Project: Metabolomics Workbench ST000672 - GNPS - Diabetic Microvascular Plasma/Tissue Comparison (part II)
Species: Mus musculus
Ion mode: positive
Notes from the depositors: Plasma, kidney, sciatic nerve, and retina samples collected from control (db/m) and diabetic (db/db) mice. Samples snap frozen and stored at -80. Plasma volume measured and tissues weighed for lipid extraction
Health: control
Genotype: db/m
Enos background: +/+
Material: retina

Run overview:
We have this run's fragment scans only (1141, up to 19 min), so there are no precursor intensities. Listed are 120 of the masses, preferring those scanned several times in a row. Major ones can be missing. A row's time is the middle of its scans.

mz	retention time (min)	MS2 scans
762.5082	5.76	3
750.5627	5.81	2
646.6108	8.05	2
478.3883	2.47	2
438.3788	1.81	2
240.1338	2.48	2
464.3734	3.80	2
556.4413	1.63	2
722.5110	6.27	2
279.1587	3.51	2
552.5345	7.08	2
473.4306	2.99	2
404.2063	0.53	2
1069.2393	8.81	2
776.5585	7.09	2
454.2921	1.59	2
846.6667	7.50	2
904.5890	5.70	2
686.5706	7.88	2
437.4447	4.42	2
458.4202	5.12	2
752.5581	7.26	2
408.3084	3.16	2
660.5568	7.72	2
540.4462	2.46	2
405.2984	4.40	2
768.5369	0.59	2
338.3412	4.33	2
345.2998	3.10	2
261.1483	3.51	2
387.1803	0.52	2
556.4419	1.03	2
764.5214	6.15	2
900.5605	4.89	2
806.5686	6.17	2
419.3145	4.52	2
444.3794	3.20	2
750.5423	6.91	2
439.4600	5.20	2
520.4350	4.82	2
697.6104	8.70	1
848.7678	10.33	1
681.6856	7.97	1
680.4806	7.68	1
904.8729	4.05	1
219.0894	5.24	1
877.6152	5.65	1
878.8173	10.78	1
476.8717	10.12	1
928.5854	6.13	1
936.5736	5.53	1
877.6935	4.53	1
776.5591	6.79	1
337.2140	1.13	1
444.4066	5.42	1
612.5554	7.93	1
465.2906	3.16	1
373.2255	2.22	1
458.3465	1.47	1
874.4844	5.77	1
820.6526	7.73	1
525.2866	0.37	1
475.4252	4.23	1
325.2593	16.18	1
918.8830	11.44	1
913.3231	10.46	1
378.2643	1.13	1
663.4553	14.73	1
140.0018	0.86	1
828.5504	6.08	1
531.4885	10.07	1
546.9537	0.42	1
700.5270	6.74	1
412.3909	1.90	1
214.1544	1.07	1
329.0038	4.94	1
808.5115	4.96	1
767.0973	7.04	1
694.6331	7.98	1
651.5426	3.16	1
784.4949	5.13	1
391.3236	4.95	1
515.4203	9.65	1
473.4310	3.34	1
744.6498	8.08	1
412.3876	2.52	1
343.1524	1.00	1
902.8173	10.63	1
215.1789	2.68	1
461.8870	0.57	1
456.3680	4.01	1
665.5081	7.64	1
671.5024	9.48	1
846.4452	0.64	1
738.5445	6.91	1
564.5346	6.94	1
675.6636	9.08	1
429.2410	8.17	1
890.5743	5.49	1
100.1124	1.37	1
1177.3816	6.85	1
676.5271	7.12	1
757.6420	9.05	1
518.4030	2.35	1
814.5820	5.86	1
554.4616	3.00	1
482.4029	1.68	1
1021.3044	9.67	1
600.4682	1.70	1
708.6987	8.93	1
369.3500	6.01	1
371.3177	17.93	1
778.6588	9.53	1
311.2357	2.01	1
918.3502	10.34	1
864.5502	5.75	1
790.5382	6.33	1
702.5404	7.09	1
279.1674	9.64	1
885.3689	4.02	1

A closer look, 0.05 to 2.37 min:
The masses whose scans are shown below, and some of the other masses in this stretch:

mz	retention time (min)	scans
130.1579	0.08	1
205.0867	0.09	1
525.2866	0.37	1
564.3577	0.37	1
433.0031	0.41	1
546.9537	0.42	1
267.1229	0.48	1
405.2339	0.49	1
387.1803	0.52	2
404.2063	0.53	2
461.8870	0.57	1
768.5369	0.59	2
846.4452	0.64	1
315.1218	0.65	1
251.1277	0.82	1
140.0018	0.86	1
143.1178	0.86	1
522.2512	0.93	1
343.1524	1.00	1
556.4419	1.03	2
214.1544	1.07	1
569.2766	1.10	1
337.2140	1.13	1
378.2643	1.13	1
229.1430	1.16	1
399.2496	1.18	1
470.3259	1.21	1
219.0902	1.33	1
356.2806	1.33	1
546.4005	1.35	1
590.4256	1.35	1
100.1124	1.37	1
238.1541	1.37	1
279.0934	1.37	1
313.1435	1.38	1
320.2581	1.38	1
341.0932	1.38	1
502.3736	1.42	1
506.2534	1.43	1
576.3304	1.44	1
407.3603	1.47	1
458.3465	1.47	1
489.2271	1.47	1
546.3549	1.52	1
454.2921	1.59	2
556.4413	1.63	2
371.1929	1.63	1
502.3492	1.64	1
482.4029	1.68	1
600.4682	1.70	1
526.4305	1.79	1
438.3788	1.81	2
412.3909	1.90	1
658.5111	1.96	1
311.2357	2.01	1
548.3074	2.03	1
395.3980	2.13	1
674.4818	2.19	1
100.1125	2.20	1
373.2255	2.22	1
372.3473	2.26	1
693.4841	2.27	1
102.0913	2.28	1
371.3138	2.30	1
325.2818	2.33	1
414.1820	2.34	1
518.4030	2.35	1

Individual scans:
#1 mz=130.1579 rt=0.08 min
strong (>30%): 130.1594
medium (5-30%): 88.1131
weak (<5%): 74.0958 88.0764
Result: The ion is C8H20N+. Likely class: Organonitrogen compounds.
Peak formulas, by exact mass: m/z 130.1594 precursor | m/z 88.1131 C5H14N+ | m/z 74.0958 C4H12N+

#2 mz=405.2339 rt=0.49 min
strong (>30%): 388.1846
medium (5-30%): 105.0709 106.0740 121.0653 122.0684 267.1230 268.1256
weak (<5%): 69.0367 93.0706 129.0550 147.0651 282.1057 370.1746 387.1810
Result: Small ions: 121.0653 C8H9O+, 105.0709 C8H9+. No confident formula. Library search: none.

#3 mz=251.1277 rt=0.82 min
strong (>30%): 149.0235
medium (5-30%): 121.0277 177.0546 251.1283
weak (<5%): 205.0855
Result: C14H19O4+; most likely C14H18O4 as [M+H]+. No structure assigned. Likely class: Benzene and substituted derivatives.
Possible structures for C14H18O4 [M+H]+ (probability): 2-O-butyl 1-O-ethyl benzene-1,2-dicarboxylate, CCCCOC(=O)c1ccccc1C(=O)OCC (0.29) | not listed (0.71)
Peak formulas, by exact mass: m/z 251.1283 precursor | m/z 205.0855 C12H13O3+ | m/z 177.0546 C10H9O3+ | m/z 149.0235 C8H5O3+ | m/z 121.0277 C7H5O2+

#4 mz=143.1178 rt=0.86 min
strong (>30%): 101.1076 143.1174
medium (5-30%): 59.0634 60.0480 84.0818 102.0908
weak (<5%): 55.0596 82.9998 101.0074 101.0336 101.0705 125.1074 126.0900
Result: The ion is C7H15N2O+.
Peak formulas, by exact mass: m/z 143.1174 precursor | m/z 125.1074 C7H13N2+ | m/z 102.0908 C5H12NO+ | m/z 101.1076 C5H13N2+ | m/z 101.0705 C4H9N2O+ | m/z 84.0818 C5H10N+

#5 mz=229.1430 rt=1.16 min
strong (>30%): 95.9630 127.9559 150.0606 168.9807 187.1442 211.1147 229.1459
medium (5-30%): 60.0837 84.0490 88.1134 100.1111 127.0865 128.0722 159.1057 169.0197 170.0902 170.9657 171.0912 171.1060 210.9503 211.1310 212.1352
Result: Small ions: 171.0912 C11H11N2+, 100.1111 C6H14N+. No confident formula. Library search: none.

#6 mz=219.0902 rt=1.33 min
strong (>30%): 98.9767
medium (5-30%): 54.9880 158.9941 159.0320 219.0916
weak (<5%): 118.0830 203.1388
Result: Reads as metal adduct ion.

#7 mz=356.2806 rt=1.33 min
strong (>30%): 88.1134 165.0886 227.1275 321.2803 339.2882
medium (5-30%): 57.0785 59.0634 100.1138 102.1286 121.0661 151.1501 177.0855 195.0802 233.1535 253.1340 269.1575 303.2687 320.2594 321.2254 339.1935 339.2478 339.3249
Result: Mass differences fit 2 H2O to 320.2594. Small ions: 102.1286 C6H16N+. No confident formula. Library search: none.

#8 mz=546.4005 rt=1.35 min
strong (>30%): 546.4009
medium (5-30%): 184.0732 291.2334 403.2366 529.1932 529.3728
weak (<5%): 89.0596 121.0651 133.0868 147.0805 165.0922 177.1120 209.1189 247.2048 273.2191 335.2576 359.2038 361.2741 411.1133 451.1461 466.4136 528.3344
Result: C29H56NO8+; most likely C29H52O8 as [M+NH4]+. No structure assigned. Likely class: Benzene and substituted derivatives.
Possible structures for C29H52O8 [M+NH4]+ (probability): CCCCCCC(C)(C)c1ccc(OCCOCCOCCOCCOCCOCCOCCO)cc1 (0.31) | CCCCCCCCCc1ccc(OCCOCCOCCOCCOCCOCCOCCO)cc1 (0.15) | CCC(C)CCC(CC)c1ccc(OCCOCCOCCOCCOCCOCCOCCO)cc1 (0.05) | CC(C)CCCCCCc1ccc(OCCOCCOCCOCCOCCOCCOCCO)cc1 (0.04) | not listed (0.45)
Peak formulas, by exact mass: m/z 546.4009 precursor | m/z 529.3728 C29H53O8+ | m/z 291.2334 C19H31O2+ | m/z 247.2048 C17H27O+ | m/z 165.0922 C10H13O2+ | m/z 121.0651 C8H9O+

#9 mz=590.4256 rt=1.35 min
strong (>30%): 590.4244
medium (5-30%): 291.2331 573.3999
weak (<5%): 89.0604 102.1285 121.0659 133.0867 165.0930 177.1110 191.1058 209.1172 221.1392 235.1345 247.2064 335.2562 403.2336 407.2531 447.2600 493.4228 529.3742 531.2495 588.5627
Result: C31H60NO9+; most likely C31H56O9 as [M+NH4]+. No structure assigned. Likely class: Phenol ethers.
Possible structures for C31H56O9 [M+NH4]+ (probability): CCCCCCCCCc1ccc(OCCOCCOCCOCCOCCOCCOCCOCCO)cc1 (0.43) | CCCCCCC(C)(C)c1ccc(OCCOCCOCCOCCOCCOCCOCCOCCO)cc1 (0.11) | CCCCC(CCCC)c1ccc(OCCOCCOCCOCCOCCOCCOCCOCCO)cc1 (0.04) | CCC(C)CCC(CC)c1ccc(OCCOCCOCCOCCOCCOCCOCCOCCO)cc1 (0.04) | not listed (0.38)
Peak formulas, by exact mass: m/z 590.4244 precursor | m/z 573.3999 C31H57O9+ | m/z 447.2600 C22H39O9+ | m/z 291.2331 C19H31O2+ | m/z 247.2064 C17H27O+

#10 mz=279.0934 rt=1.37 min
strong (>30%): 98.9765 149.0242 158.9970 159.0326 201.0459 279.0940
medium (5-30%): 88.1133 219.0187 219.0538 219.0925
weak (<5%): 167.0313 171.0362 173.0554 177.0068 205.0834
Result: The ion is C18H16OP+. Much of the strong signal is not assigned to this ion.

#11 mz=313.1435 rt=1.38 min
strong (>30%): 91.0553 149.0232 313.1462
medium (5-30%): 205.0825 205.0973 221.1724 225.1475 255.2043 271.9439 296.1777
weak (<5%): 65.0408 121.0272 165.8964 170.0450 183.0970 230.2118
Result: Tentatively Benzyl butyl phthalate, CCCCOC(=O)c1ccccc1C(=O)OCc1ccccc1 or a related isomer (C19H20O4, [M+H]+). The call may need more than this one scan.
Peak formulas, by exact mass: m/z 313.1462 precursor | m/z 149.0232 C8H5O3+ | m/z 91.0553 C7H7+

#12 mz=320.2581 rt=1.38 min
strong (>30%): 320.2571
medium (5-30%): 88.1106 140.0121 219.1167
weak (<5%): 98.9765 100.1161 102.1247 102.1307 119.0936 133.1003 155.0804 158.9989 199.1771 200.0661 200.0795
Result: Best ion formula, uncertain: C20H34NO2+.

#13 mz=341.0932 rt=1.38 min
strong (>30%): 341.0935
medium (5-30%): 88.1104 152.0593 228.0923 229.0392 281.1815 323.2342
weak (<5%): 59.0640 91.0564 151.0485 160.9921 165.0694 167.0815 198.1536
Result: Best ion formula, uncertain: C19H18O4P+.

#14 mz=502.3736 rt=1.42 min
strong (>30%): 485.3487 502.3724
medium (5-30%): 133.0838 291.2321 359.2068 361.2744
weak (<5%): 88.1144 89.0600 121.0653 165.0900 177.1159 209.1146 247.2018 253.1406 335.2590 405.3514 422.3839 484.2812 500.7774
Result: Tentatively CCCCCCCCCc1ccc(OCCOCCOCCOCCOCCOCCO)cc1 or a related isomer (C27H48O7, [M+NH4]+). This scan alone may not settle the call.
Possible structures for C27H48O7 [M+NH4]+ (probability): CCCCCCCCCc1ccc(OCCOCCOCCOCCOCCOCCO)cc1 (0.30) | CCCCCCC(C)(C)c1ccc(OCCOCCOCCOCCOCCOCCO)cc1 (0.04) | CCC(C)CCC(CC)c1ccc(OCCOCCOCCOCCOCCOCCO)cc1 (0.04) | CCCCCC(C)(CC)c1ccc(OCCOCCOCCOCCOCCOCCO)cc1 (0.03) | not listed (0.59)
Peak formulas, by exact mass: m/z 502.3724 precursor | m/z 485.3487 C27H49O7+ | m/z 359.2068 C18H31O7+ | m/z 165.0900 C10H13O2+ | m/z 121.0653 C8H9O+

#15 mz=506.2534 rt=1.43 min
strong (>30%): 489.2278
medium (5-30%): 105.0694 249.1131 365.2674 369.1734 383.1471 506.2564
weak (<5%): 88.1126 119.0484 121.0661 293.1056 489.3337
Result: Best ion formula, uncertain: C30H36NO6+.
Peak formulas, by exact mass: m/z 506.2564 precursor | m/z 489.2278 C30H33O6+ | m/z 383.1471 C22H23O6+ | m/z 369.1734 C25H23NO2+• | m/z 249.1131 C14H17O4+ | m/z 119.0484 C8H7O+ | m/z 105.0694 C8H9+

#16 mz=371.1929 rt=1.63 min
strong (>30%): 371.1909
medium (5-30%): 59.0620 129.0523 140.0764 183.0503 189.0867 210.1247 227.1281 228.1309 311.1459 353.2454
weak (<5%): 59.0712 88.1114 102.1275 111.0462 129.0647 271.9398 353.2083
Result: Small ions: 102.1275 C6H16N+, 88.1114 C5H14N+. No confident formula. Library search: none.

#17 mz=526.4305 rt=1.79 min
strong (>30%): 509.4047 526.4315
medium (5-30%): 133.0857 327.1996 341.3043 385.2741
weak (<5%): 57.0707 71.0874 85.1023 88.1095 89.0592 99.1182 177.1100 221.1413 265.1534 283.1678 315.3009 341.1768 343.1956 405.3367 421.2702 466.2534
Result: C27H60NO8+; most likely C27H56O8 as [M+NH4]+. No structure assigned. Likely class: Organooxygen compounds.
Possible structures for C27H56O8 [M+NH4]+ (probability): CCCCCCCCCCCCCOCCOCCOCCOCCOCCOCCOCCO (0.38) | CC(C)CCCCCCCCCCOCCOCCOCCOCCOCCOCCOCCO (0.09) | not listed (0.53)
Peak formulas, by exact mass: m/z 526.4315 precursor | m/z 509.4047 C27H57O8+ | m/z 327.1996 C14H31O8+ | m/z 85.1023 C6H13+

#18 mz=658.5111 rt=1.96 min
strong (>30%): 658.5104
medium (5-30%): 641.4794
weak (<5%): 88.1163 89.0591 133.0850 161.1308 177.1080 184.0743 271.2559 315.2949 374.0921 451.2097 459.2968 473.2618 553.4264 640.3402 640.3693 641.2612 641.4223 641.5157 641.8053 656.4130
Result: Best ion formula, uncertain: C33H72NO11+.

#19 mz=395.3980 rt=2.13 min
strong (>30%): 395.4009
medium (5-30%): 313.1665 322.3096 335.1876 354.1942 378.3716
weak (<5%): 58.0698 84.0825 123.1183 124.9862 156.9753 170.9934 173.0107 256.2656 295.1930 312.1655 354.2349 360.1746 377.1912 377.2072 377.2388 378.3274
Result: Mass differences fit NH3 to 378.3716. No confident formula. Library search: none.

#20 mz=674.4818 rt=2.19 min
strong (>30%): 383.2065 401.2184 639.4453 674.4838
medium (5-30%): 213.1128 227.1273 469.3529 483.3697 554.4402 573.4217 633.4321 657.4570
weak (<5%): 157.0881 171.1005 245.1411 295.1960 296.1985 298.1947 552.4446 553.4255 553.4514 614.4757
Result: Best ion formula, uncertain: C36H68NO10+.
Peak formulas, by exact mass: m/z 674.4838 precursor | m/z 657.4570 C36H65O10+ | m/z 639.4453 C36H63O9+ | m/z 554.4402 C32H60NO6+ | m/z 483.3697 C28H51O6+ | m/z 469.3529 C27H49O6+ | m/z 401.2184 C20H33O8+ | m/z 227.1273 C12H19O4+ | m/z 213.1128 C11H17O4+

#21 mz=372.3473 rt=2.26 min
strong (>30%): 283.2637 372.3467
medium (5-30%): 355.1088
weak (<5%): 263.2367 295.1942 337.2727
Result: The ion is C22H46NO3+.
Peak formulas, by exact mass: m/z 372.3467 precursor | m/z 283.2637 C18H35O2+

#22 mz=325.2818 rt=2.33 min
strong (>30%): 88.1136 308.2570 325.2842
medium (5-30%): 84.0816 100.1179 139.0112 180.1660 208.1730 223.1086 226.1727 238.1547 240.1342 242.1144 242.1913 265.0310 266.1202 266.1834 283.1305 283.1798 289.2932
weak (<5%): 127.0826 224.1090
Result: Mass differences fit NH3 to 308.2570. Small ions: 84.0816 C5H10N+. No confident formula. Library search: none.

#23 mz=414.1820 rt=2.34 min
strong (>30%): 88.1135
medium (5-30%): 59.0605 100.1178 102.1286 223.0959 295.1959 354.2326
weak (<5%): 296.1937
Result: Small ions: 102.1286 C6H16N+, 59.0605 C2H7N2+. No confident formula. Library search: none.

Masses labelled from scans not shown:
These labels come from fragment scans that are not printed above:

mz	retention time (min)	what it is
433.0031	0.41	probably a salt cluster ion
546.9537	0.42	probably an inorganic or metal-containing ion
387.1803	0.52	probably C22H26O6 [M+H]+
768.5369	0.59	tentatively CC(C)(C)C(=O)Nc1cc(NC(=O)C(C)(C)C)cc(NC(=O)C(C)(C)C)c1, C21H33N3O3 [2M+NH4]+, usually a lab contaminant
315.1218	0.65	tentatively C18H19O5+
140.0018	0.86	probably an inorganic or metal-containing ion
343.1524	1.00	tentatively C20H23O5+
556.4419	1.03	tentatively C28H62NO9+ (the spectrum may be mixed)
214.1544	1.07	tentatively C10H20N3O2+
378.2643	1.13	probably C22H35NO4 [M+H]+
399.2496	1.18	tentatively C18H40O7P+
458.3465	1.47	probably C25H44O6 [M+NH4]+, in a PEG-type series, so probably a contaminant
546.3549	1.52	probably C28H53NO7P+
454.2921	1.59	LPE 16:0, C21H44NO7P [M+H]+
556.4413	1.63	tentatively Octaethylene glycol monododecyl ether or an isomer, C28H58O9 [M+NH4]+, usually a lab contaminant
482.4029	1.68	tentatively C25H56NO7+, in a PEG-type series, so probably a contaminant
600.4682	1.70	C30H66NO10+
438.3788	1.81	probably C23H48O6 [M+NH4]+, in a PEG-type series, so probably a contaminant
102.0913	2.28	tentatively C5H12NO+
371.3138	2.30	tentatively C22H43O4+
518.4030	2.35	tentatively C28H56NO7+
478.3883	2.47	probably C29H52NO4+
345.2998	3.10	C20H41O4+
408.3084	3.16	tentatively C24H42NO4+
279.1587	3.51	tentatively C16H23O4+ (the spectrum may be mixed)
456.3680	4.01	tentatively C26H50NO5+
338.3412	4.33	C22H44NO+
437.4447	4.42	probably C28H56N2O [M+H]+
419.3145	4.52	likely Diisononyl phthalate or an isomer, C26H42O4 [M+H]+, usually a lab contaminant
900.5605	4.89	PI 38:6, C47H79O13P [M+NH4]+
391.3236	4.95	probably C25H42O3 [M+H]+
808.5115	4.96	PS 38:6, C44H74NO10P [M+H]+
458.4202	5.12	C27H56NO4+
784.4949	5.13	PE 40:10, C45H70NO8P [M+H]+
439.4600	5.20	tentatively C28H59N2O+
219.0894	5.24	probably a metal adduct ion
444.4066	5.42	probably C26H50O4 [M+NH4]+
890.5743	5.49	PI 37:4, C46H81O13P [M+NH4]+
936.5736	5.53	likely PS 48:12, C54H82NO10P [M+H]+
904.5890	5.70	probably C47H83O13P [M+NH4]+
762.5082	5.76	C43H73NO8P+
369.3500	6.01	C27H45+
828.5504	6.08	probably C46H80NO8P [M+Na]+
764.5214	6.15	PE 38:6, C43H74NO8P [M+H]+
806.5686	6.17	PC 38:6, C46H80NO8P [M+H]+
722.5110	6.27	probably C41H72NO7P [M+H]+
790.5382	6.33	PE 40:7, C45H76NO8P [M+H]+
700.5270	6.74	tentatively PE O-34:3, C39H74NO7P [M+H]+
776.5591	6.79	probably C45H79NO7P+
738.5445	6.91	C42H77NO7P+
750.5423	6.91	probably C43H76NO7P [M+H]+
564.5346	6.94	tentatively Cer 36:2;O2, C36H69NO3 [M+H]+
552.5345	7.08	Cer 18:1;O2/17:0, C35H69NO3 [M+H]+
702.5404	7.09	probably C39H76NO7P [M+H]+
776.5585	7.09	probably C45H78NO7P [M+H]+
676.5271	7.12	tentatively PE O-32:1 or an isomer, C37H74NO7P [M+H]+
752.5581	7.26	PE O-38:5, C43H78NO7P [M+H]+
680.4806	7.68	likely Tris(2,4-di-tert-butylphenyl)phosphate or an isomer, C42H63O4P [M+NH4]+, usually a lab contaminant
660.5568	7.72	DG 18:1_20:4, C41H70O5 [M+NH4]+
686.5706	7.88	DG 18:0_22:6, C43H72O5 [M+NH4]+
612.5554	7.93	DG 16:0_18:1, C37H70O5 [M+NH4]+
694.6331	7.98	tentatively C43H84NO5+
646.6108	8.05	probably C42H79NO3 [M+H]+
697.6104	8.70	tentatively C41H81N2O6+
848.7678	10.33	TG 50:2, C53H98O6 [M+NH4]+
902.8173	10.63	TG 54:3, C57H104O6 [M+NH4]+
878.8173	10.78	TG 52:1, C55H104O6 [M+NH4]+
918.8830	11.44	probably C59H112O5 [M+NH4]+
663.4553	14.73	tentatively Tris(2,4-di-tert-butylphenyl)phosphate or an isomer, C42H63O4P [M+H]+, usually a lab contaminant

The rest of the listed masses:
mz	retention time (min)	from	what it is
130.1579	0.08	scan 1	C8H20N+
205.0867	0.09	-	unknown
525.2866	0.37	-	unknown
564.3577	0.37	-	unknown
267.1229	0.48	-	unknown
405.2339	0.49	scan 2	unknown
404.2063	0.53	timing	probably [M+NH4]+ of the molecule that gives 387.1803 (C22H26O6)
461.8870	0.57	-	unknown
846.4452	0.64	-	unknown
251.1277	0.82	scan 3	probably C14H18O4 [M+H]+
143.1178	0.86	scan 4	C7H15N2O+
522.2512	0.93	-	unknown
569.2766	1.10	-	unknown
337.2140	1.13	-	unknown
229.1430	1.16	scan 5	unknown
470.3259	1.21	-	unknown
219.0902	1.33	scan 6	probably a metal adduct ion
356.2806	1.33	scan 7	unknown
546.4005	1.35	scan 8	probably C29H52O8 [M+NH4]+, in a PEG-type series, so probably a contaminant
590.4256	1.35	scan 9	probably C31H56O9 [M+NH4]+, in a PEG-type series, so probably a contaminant
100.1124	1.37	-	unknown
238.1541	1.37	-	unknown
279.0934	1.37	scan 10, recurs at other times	probably C18H16OP+ (the spectrum may be mixed) (perhaps background, or a peak's tail)
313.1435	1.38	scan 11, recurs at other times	tentatively Benzyl butyl phthalate or an isomer, C19H20O4 [M+H]+, usually a lab contaminant (perhaps background, or a peak's tail)
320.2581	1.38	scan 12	tentatively C20H34NO2+
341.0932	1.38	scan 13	tentatively C19H18O4P+
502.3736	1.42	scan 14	tentatively CCCCCCCCCc1ccc(OCCOCCOCCOCCOCCOCCO)cc1 or an isomer, C27H48O7 [M+NH4]+, usually a lab contaminant
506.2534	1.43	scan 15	tentatively C30H36NO6+
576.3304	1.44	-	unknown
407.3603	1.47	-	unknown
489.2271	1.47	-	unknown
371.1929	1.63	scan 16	unknown
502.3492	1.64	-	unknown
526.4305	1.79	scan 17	probably C27H56O8 [M+NH4]+, in a PEG-type series, so probably a contaminant
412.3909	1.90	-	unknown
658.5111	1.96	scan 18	tentatively C33H72NO11+, in a PEG-type series, so probably a contaminant
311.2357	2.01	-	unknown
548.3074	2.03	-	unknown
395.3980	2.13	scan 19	unknown
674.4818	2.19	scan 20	tentatively C36H68NO10+
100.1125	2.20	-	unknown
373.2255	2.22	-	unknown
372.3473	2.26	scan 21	C22H46NO3+
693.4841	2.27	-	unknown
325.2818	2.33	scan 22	unknown
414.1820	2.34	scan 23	unknown
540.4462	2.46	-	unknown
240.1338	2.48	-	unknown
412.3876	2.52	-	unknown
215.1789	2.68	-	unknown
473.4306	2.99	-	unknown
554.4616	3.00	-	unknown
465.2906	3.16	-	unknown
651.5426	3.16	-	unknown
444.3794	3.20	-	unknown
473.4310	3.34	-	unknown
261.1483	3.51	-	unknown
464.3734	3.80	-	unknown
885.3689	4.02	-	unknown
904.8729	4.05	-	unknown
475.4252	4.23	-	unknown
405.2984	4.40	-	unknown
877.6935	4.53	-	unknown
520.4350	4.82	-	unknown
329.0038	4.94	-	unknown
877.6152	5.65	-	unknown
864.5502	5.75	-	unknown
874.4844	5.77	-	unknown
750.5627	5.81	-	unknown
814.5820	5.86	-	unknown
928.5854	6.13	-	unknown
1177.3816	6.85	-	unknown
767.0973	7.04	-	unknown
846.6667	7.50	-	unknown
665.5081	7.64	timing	probably [M+Na]+ of the molecule that gives 660.5568 (DG 18:1_20:4)
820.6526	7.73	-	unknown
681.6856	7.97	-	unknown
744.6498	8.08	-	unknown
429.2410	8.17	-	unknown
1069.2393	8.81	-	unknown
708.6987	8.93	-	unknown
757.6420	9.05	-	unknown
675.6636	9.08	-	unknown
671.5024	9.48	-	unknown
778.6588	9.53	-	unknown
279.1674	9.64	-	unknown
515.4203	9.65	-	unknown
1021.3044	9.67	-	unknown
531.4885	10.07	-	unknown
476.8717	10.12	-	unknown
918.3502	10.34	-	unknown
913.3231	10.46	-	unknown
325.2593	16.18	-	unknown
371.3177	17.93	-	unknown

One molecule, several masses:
- At 0.52 min, 2 masses probably come from one molecule, C22H26O6: 387.1803 [M+H]+ and 404.2063 [M+NH4]+.
- At 7.72 min, 2 masses probably come from one molecule, DG 18:1_20:4 (C41H70O5): 660.5568 [M+NH4]+ and 665.5081 [M+Na]+.